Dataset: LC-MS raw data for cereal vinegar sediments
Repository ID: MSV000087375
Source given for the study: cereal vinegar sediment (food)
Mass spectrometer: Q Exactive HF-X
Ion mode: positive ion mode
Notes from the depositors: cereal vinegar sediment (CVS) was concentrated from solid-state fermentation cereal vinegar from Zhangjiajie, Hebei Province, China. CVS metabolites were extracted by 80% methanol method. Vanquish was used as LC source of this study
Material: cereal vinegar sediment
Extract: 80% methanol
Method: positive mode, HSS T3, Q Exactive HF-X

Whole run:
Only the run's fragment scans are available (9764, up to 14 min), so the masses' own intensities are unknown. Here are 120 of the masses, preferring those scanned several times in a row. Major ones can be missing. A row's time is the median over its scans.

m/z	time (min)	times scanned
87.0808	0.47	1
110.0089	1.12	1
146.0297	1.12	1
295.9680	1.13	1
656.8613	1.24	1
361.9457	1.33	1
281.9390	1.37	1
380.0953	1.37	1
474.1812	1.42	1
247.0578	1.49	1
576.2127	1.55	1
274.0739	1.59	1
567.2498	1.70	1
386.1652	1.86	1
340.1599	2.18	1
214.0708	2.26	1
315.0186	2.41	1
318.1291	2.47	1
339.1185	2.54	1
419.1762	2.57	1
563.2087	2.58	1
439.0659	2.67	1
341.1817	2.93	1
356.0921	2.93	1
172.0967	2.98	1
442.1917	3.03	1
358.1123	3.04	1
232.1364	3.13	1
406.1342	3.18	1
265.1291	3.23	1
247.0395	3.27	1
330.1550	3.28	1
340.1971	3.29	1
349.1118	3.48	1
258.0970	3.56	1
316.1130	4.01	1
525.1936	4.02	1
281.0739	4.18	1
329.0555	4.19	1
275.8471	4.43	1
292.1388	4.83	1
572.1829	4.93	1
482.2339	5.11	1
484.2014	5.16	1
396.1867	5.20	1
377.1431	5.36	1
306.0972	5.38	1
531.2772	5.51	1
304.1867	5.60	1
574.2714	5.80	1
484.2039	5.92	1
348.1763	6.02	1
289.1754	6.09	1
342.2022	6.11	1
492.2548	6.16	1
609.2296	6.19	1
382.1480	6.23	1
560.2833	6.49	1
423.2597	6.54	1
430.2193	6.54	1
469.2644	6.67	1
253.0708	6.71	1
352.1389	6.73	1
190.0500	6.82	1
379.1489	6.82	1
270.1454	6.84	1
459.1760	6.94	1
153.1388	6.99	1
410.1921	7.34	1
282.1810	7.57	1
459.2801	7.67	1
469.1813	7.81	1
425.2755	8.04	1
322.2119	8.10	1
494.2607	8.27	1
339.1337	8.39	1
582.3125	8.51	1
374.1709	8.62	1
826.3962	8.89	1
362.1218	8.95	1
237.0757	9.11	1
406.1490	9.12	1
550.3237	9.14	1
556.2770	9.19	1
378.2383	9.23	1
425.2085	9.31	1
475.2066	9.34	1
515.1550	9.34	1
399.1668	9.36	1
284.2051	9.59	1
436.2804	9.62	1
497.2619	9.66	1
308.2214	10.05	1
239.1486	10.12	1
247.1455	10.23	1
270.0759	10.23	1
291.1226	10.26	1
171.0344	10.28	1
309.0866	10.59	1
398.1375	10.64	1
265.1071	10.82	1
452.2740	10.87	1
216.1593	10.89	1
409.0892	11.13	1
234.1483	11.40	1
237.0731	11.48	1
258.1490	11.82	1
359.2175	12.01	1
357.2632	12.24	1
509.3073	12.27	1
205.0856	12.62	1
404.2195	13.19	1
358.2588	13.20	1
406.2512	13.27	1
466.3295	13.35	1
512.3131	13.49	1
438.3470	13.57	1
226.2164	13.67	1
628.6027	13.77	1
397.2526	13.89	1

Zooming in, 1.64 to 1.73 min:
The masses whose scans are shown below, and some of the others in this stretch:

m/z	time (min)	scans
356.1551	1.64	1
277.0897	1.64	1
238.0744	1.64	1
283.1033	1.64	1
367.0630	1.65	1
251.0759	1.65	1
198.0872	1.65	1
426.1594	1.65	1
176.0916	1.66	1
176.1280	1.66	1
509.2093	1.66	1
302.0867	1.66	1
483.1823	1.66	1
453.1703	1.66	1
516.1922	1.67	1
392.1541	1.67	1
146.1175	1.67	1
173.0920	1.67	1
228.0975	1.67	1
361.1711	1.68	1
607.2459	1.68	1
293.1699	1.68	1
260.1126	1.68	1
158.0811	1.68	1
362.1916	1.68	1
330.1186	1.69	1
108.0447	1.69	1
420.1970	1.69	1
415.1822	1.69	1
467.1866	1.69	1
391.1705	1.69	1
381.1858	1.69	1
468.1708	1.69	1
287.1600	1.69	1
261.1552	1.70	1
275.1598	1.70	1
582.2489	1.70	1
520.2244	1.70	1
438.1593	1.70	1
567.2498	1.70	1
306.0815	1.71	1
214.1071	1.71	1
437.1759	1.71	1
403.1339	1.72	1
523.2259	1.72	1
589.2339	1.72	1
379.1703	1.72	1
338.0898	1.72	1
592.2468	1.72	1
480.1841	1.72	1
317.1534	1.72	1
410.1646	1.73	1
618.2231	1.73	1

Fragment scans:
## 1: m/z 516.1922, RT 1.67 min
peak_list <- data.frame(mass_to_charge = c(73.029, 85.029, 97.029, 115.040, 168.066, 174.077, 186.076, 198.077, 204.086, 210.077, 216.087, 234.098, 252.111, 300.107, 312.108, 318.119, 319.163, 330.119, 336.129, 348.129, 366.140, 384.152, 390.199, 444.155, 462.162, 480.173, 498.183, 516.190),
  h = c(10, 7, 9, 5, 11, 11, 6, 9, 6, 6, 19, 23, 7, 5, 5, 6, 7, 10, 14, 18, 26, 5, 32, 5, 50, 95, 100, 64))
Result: Mass differences fit H2O to 498.183, 2 H2O to 480.173, 3 H2O to 462.162. By mass alone: 115.040 C5H7O3+, 97.029 C5H5O2+, 85.029 C4H5O2+, 73.029 C3H5O2+. Formula: undetermined. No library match.

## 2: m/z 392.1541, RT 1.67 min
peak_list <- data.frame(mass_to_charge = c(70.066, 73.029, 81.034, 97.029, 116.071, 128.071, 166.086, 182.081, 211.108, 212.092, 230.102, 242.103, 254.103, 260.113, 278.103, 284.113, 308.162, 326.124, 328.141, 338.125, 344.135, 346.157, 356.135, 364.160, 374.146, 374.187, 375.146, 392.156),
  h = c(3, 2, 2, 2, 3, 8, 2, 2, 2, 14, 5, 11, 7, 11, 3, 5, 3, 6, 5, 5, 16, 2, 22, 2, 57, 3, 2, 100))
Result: Tentative composition C16H26NO10+. A better scan would help confirm this.
Peak formulas, by exact mass:
- 392.156 C16H26NO10+ (precursor)
- 374.146 C16H24NO9+ (H2O lost)
- 356.135 C16H22NO8+ (2 H2O lost)
- 344.135 C15H22NO8+ (CH4O2 lost)
- 338.125 C16H20NO7+ (3 H2O lost)
- 328.141 C15H22NO7+ (CH2O2 + H2O lost)
- 326.124 C15H20NO7+
- 284.113 C13H18NO6+ (C3H8O4 lost)
- 278.103 C14H16NO5+
- 260.113 C11H18NO6+ (C5H8O4 lost)
- 254.103 C12H16NO5+ (C4H10O5 lost)
- 242.103 C11H16NO5+ (C5H10O5 lost)
- 212.092 C10H14NO4+ (C6H12O6 lost)
- 182.081 C9H12NO3+
- 128.071 C6H10NO2+
- 116.071 C5H10NO2+
- 97.029 C5H5O2+
- 70.066 C4H8N+

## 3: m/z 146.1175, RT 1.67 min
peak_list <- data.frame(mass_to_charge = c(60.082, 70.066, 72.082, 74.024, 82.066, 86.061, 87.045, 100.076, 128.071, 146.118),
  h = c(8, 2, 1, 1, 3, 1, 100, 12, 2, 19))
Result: Composition C7H16NO2+; not identified further. Class: Carboxylic acids and derivatives.
Peak formulas, by exact mass:
- 146.118 C7H16NO2+ (precursor)
- 100.076 C5H10NO+ (C2H6O lost)
- 87.045 C4H7O2+ (C3H9N lost)
- 60.082 C3H10N+ (C4H6O2 lost)

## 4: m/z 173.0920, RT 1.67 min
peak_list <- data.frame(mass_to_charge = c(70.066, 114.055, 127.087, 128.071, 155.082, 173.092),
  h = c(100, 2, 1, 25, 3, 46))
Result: Composition C7H13N2O3+; not identified further. Class: Carboxylic acids and derivatives.
Peak formulas, by exact mass:
- 173.092 C7H13N2O3+ (precursor)
- 128.071 C6H10NO2+ (CH3NO lost)
- 70.066 C4H8N+ (C3H5NO3 lost)

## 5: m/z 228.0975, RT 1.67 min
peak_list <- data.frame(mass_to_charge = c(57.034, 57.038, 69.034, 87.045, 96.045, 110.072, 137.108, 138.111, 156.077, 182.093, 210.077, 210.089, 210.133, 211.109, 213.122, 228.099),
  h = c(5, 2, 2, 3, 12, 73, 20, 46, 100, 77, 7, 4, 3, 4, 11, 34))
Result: Composition C9H14N3O4+; not identified further. Class: Carboxylic acids and derivatives.
Peak formulas, by exact mass:
- 228.099 C9H14N3O4+ (precursor)
- 182.093 C8H12N3O2+ (CH2O2 lost)
- 156.077 C6H10N3O2+ (C3H4O2 lost)
- 137.108 C8H13N2+ (CHNO4 lost)
- 110.072 C5H8N3+ (C4H6O4 lost)
- 96.045 C5H6NO+ (C4H8N2O3 lost)
- 57.034 C3H5O+ (C6H9N3O3 lost)

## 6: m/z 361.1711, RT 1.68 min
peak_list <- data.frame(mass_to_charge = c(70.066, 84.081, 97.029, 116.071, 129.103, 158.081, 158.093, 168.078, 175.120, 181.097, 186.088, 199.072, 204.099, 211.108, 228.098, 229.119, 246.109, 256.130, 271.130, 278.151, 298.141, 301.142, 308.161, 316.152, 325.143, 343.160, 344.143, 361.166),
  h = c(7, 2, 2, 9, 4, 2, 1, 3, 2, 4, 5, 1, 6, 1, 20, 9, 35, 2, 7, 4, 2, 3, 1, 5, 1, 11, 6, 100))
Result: Mass differences fit CH3NO to 316.152. By mass alone: 168.078 C7H10N3O2+, 129.103 C6H13N2O+, 116.071 C5H10NO2+, 97.029 C5H5O2+, 84.081 C5H10N+, 70.066 C4H8N+. Often a marker: 70.066 (proline immonium); isomers are possible. Formula: undetermined. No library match.

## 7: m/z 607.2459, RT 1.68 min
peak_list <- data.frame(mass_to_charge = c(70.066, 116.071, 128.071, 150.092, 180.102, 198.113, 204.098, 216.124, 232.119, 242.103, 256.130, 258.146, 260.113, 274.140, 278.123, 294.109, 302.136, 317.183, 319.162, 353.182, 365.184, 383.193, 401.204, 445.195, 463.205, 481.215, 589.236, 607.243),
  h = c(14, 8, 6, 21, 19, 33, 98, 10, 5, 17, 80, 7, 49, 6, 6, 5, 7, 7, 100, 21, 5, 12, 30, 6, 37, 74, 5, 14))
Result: By mass alone: 150.092 C9H12NO+, 128.071 C6H10NO2+, 116.071 C5H10NO2+, 70.066 C4H8N+. Tentative formulas, best first: C24H39N4O14+, score 0.40. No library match.

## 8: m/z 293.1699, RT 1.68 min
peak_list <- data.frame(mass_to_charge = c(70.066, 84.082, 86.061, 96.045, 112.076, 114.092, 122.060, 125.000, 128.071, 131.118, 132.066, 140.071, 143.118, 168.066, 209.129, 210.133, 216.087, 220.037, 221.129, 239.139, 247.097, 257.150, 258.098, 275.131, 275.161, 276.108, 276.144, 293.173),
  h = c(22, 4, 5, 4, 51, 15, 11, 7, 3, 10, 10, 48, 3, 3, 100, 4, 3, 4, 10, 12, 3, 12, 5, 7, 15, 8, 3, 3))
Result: C12H25N2O6+; most likely C12H24N2O6 as [M+H]+. No structure assigned.
Peak formulas, by exact mass:
- 293.173 C12H25N2O6+ (precursor)
- 275.161 C12H23N2O5+ (H2O lost)
- 257.150 C12H21N2O4+ (2 H2O lost)
- 239.139 C12H19N2O3+ (3 H2O lost)
- 221.129 C12H17N2O2+
- 209.129 C11H17N2O2+
- 140.071 C7H10NO2+
- 132.066 C5H10NO3+ (C7H15NO3 lost)
- 131.118 C6H15N2O+ (C6H10O5 lost)
- 122.060 C7H8NO+
- 114.092 C6H12NO+ (C6H13NO5 lost)
- 112.076 C6H10NO+ (C6H15NO5 lost)
- 96.045 C5H6NO+
- 86.061 C4H8NO+
- 84.082 C5H10N+
- 70.066 C4H8N+

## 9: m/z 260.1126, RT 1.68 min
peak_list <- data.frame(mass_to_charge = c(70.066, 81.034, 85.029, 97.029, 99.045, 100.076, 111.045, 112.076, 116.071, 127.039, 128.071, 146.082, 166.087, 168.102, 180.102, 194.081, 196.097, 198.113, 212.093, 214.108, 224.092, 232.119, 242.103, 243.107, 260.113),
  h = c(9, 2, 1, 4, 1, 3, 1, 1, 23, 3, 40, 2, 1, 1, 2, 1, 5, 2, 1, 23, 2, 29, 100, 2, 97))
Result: Composition C11H18NO6+; not identified further. Class: Carboxylic acids and derivatives.
Peak formulas, by exact mass:
- 260.113 C11H18NO6+ (precursor)
- 242.103 C11H16NO5+ (H2O lost)
- 232.119 C10H18NO5+ (CO lost)
- 214.108 C10H16NO4+ (CH2O2 lost)
- 196.097 C10H14NO3+ (CH2O2 + H2O lost)
- 128.071 C6H10NO2+ (C5H8O4 lost)
- 116.071 C5H10NO2+ (C6H8O4 lost)
- 70.066 C4H8N+ (C7H10O6 lost)

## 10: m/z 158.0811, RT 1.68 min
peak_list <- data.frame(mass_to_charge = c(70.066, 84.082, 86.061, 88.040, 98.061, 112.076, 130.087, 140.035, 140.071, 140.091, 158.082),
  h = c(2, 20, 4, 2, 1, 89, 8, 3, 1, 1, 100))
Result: Composition C7H12NO3+; not identified further.
Peak formulas, by exact mass:
- 158.082 C7H12NO3+ (precursor)
- 130.087 C6H12NO2+ (CO lost)
- 112.076 C6H10NO+ (CH2O2 lost)
- 86.061 C4H8NO+ (C3H4O2 lost)
- 84.082 C5H10N+ (C2H2O3 lost)

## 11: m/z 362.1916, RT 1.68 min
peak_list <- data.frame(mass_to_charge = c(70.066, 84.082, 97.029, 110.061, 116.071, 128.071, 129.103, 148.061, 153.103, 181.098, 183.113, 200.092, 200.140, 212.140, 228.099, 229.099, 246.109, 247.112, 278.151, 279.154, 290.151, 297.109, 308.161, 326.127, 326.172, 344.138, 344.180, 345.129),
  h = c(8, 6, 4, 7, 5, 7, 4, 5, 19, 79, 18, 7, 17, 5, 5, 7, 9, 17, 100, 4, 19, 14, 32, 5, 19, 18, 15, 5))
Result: Tentative composition C15H28N3O7+. Another ion of the same compound would help confirm this.
Peak formulas, by exact mass:
- 326.172 C15H24N3O5+ (2 H2O lost)
- 308.161 C15H22N3O4+ (3 H2O lost)
- 290.151 C15H20N3O3+
- 278.151 C14H20N3O3+
- 246.109 C9H16N3O5+ (C6H12O2 lost)
- 228.099 C9H14N3O4+ (C6H14O3 lost)
- 212.140 C10H18N3O2+ (C5H10O5 lost)
- 200.140 C9H18N3O2+ (C6H10O5 lost)
- 200.092 C9H14NO4+ (C6H14N2O3 lost)
- 183.113 C9H15N2O2+ (C6H13NO5 lost)
- 181.098 C9H13N2O2+ (C6H15NO5 lost)
- 153.103 C8H13N2O+
- 148.061 C5H10NO4+
- 129.103 C6H13N2O+
- 128.071 C6H10NO2+
- 116.071 C5H10NO2+
- 110.061 C6H8NO+
- 97.029 C5H5O2+
- 84.082 C5H10N+
- 70.066 C4H8N+

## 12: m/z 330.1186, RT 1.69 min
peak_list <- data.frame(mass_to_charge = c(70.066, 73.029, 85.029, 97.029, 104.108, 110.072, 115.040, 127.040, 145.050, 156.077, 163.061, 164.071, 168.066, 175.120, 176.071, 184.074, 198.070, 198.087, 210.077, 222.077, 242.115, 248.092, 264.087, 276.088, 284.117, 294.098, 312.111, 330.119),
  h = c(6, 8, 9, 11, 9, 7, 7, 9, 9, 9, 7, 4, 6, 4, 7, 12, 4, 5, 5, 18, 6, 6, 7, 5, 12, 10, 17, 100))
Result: Mass differences fit H2O to 312.111, 2 H2O to 294.098, C6H10O5 to 168.066, C8H13NO5 to 127.040. By mass alone: 156.077 C6H10N3O2+, 127.040 C6H7O3+, 115.040 C5H7O3+, 110.072 C5H8N3+, 104.108 C5H14NO+, 97.029 C5H5O2+, 85.029 C4H5O2+, 73.029 C3H5O2+, 70.066 C4H8N+. Often a marker: 110.072 (histidine immonium), 104.108 (choline), 70.066 (proline immonium); isomers are possible. Formula: undetermined. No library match.

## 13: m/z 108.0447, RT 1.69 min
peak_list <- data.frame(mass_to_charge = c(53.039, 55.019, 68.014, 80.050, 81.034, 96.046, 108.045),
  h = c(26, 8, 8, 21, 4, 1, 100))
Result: Tentative composition C6H6NO+.
Peak formulas, by exact mass:
- 108.045 C6H6NO+ (precursor)
- 81.034 C5H5O+ (HCN lost)
- 80.050 C5H6N+ (CO lost)
- 68.014 C3H2NO+ (C3H4 lost)
- 55.019 C3H3O+ (C3H3N lost)
- 53.039 C4H5+ (C2HNO lost)
Ranked candidates for C6H7NO2 [M+H-H2O]+:
- 17% 3-amino-4-hydroxycyclohexa-2,5-dien-1-one, NC1=CC(=O)C=CC1O
- 7% 6-(hydroxymethyl)pyridin-3-ol, OCc1ccc(O)cn1
- 5% 2-(hydroxymethyl)-3H-pyridin-4-one, O=C1C=CN=C(CO)C1
- 71% none of these

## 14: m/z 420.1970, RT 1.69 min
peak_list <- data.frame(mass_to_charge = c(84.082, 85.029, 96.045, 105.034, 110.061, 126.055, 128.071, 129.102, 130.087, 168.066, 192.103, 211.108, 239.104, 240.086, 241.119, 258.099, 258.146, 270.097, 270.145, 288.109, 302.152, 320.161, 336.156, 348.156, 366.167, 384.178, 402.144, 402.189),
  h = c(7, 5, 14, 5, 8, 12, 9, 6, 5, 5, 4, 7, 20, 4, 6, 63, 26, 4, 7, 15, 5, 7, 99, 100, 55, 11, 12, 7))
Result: Mass differences fit 2 H2O to 384.178, 3 H2O to 366.167, C6H10O5 to 258.146. By mass alone: 130.087 C6H12NO2+, 129.102 C6H13N2O+, 128.071 C6H10NO2+, 126.055 C6H8NO2+, 110.061 C6H8NO+, 96.045 C5H6NO+, 84.082 C5H10N+. Formula: undetermined. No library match.

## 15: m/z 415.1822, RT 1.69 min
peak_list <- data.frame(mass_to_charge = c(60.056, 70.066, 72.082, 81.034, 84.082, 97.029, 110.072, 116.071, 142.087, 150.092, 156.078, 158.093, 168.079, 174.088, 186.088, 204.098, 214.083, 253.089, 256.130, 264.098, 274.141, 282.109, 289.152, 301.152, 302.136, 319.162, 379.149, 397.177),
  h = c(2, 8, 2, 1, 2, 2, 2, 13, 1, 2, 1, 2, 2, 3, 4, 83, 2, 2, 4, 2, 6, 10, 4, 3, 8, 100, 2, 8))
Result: By mass alone: 116.071 C5H10NO2+, 70.066 C4H8N+. Tentative formulas, best first: C17H27N4O8+, score 0.27. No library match.

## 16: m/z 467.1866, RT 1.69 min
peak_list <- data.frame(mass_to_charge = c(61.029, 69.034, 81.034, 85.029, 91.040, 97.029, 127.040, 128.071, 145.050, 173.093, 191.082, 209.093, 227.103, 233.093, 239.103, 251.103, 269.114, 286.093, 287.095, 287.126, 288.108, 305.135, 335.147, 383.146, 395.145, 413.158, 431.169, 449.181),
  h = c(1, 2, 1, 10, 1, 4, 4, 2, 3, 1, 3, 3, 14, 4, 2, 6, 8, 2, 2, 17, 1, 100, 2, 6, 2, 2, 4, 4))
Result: Composition C18H31N2O12+; not identified further.
Peak formulas, by exact mass:
- 383.146 C17H23N2O8+
- 305.135 C12H21N2O7+ (C6H10O5 lost)
- 287.126 C12H19N2O6+ (C6H12O6 lost)
- 269.114 C12H17N2O5+ (C6H14O7 lost)
- 251.103 C12H15N2O4+
- 233.093 C12H13N2O3+
- 227.103 C10H15N2O4+
- 85.029 C4H5O2+

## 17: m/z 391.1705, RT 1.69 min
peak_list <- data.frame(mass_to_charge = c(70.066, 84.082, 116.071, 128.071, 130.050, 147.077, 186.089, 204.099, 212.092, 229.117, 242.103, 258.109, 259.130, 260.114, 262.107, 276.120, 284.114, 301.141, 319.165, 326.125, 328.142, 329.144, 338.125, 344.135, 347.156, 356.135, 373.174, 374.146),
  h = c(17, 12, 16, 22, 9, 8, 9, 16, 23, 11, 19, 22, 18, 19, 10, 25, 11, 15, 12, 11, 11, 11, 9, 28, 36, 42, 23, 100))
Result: Tentative composition C16H27N2O9+. Another ion of the same compound would help confirm this.
Peak formulas, by exact mass:
- 374.146 C16H24NO9+ (NH3 lost)
- 356.135 C16H22NO8+ (H2O + NH3 lost)
- 344.135 C15H22NO8+ (CH5NO lost)
- 338.125 C16H20NO7+ (2 H2O + NH3 lost)
- 326.125 C15H20NO7+
- 301.141 C13H21N2O6+ (C3H6O3 lost)
- 284.114 C13H18NO6+ (C3H9NO3 lost)
- 260.114 C11H18NO6+ (C5H9NO3 lost)
- 259.130 C11H19N2O5+ (C5H8O4 lost)
- 242.103 C11H16NO5+ (C5H11NO4 lost)
- 212.092 C10H14NO4+ (C6H13NO5 lost)
- 147.077 C5H11N2O3+
- 130.050 C5H8NO3+
- 128.071 C6H10NO2+
- 116.071 C5H10NO2+
- 84.082 C5H10N+
- 70.066 C4H8N+

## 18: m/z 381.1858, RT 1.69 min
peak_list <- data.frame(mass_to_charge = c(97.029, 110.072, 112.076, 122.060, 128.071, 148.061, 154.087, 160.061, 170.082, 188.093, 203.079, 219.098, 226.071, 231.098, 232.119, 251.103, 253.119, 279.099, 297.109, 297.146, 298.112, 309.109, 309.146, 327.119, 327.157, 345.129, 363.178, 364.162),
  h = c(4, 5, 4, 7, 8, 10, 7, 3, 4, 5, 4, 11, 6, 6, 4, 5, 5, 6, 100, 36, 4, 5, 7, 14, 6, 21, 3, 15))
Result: Mass differences fit NH3 to 364.162. By mass alone: 154.087 C8H12NO2+, 148.061 C5H10NO4+, 128.071 C6H10NO2+, 122.060 C7H8NO+. Formula: undetermined. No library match.

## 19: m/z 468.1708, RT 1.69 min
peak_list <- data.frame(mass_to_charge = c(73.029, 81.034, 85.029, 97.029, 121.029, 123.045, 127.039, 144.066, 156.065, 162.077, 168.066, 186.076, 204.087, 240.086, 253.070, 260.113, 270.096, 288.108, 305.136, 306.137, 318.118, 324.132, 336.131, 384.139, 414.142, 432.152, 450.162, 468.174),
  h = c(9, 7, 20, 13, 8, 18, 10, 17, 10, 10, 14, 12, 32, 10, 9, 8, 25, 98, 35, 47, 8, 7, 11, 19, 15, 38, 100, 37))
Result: Tentative composition C18H30NO13+.
Peak formulas, by exact mass:
- 468.174 C18H30NO13+ (precursor)
- 450.162 C18H28NO12+ (H2O lost)
- 432.152 C18H26NO11+ (2 H2O lost)
- 414.142 C18H24NO10+ (3 H2O lost)
- 336.131 C13H22NO9+ (C5H8O4 lost)
- 204.087 C8H14NO5+
- 186.076 C8H12NO4+
- 168.066 C8H10NO3+
- 162.077 C6H12NO4+
- 156.065 C7H10NO3+
- 144.066 C6H10NO3+
- 127.039 C6H7O3+
- 123.045 C7H7O2+
- 121.029 C7H5O2+
- 97.029 C5H5O2+
- 85.029 C4H5O2+
- 81.034 C5H5O+
- 73.029 C3H5O2+

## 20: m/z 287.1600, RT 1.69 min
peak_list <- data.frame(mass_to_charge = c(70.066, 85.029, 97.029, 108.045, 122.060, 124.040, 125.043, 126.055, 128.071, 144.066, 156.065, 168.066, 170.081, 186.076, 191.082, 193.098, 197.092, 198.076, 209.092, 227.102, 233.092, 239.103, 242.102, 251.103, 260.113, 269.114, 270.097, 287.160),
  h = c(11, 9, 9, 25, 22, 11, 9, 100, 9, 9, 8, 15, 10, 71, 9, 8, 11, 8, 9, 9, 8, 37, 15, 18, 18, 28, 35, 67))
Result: Mass differences fit C2H7N to 242.102. By mass alone: 144.066 C6H10NO3+, 128.071 C6H10NO2+, 126.055 C6H8NO2+, 124.040 C6H6NO2+, 122.060 C7H8NO+, 108.045 C6H6NO+, 97.029 C5H5O2+, 85.029 C4H5O2+, 70.066 C4H8N+. Tentative formulas, best first: C13H23N2O5+, score 0.36. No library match.

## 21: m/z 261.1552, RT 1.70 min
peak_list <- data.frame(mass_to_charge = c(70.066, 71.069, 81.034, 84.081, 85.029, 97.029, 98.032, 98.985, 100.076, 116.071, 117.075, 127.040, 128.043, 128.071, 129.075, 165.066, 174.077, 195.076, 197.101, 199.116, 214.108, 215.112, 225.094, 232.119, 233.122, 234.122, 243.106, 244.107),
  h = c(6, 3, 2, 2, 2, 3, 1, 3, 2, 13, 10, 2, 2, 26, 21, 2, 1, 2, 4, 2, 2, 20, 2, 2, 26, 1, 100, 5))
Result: Tentative composition C10H21N4O4+. Another ion of the same compound would help confirm this.

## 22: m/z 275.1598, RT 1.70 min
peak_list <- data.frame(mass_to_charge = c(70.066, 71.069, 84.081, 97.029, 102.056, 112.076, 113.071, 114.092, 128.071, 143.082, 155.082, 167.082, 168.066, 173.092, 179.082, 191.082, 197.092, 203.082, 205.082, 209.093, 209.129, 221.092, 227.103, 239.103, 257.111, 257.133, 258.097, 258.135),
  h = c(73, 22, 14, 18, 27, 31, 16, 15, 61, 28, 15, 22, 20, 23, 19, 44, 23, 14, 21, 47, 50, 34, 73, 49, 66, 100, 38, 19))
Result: Tentative composition C12H23N2O5+.
Peak formulas, by exact mass:
- 227.103 C10H15N2O4+
- 209.129 C11H17N2O2+
- 209.093 C10H13N2O3+
- 205.082 C7H13N2O5+ (C5H10 lost)
- 197.092 C9H13N2O3+
- 191.082 C10H11N2O2+
- 179.082 C9H11N2O2+
- 173.092 C7H13N2O3+ (C5H10O2 lost)
- 155.082 C7H11N2O2+ (C5H12O3 lost)
- 143.082 C6H11N2O2+ (C6H12O3 lost)
- 128.071 C6H10NO2+ (C6H13NO3 lost)
- 114.092 C6H12NO+ (C6H11NO4 lost)
- 113.071 C5H9N2O+ (C7H14O4 lost)
- 112.076 C6H10NO+ (C6H13NO4 lost)
- 102.056 C4H8NO2+ (C8H15NO3 lost)
- 97.029 C5H5O2+ (C7H18N2O3 lost)
- 84.081 C5H10N+ (C7H13NO5 lost)
- 70.066 C4H8N+

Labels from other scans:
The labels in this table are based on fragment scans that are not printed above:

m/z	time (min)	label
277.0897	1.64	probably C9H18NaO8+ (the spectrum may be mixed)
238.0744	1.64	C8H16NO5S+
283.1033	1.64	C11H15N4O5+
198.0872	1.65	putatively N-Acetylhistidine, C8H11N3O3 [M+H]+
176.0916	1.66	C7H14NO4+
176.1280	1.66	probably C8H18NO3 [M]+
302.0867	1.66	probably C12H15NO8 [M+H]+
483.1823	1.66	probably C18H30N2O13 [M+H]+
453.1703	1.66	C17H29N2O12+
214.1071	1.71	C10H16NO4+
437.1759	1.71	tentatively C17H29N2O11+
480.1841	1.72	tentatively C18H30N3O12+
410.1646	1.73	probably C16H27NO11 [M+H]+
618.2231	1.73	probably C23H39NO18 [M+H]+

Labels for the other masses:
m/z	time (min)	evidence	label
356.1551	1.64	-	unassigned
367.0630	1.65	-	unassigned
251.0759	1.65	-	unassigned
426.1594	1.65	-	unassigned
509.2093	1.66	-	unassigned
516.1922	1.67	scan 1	unassigned
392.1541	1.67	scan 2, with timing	probably [M+H-H2O]+ of the molecule that gives 410.1646 (C16H27NO11)
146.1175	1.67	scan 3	C7H16NO2+
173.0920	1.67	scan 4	C7H13N2O3+
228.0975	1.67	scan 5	C9H14N3O4+
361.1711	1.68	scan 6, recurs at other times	unassigned (perhaps background, or a peak's tail)
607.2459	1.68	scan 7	unassigned
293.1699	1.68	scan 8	probably C12H24N2O6 [M+H]+
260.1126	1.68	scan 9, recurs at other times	C11H18NO6+ (perhaps background, or a peak's tail)
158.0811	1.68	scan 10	C7H12NO3+
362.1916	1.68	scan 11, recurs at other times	tentatively C15H28N3O7+ (perhaps background, or a peak's tail)
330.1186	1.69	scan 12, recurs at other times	unassigned (perhaps background, or a peak's tail)
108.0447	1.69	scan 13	tentatively C6H6NO+
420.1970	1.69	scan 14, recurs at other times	unassigned (perhaps background, or a peak's tail)
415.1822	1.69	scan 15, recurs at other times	unassigned (perhaps background, or a peak's tail)
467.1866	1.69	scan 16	C18H31N2O12+
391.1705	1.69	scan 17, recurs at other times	tentatively C16H27N2O9+ (perhaps background, or a peak's tail)
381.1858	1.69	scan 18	unassigned
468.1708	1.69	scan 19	tentatively C18H30NO13+
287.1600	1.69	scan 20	unassigned
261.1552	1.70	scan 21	tentatively C10H21N4O4+
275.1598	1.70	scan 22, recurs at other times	tentatively C12H23N2O5+ (perhaps background, or a peak's tail)
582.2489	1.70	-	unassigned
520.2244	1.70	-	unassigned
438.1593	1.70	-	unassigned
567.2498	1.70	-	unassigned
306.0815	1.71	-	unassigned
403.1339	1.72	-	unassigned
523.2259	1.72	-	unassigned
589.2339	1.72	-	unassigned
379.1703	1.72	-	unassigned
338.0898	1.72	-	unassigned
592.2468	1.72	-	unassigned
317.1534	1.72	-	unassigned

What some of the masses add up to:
- At 1.73 min, 2 masses probably come from one molecule, C16H27NO11: 410.1646 [M+H]+ and 392.1541 [M+H-H2O]+.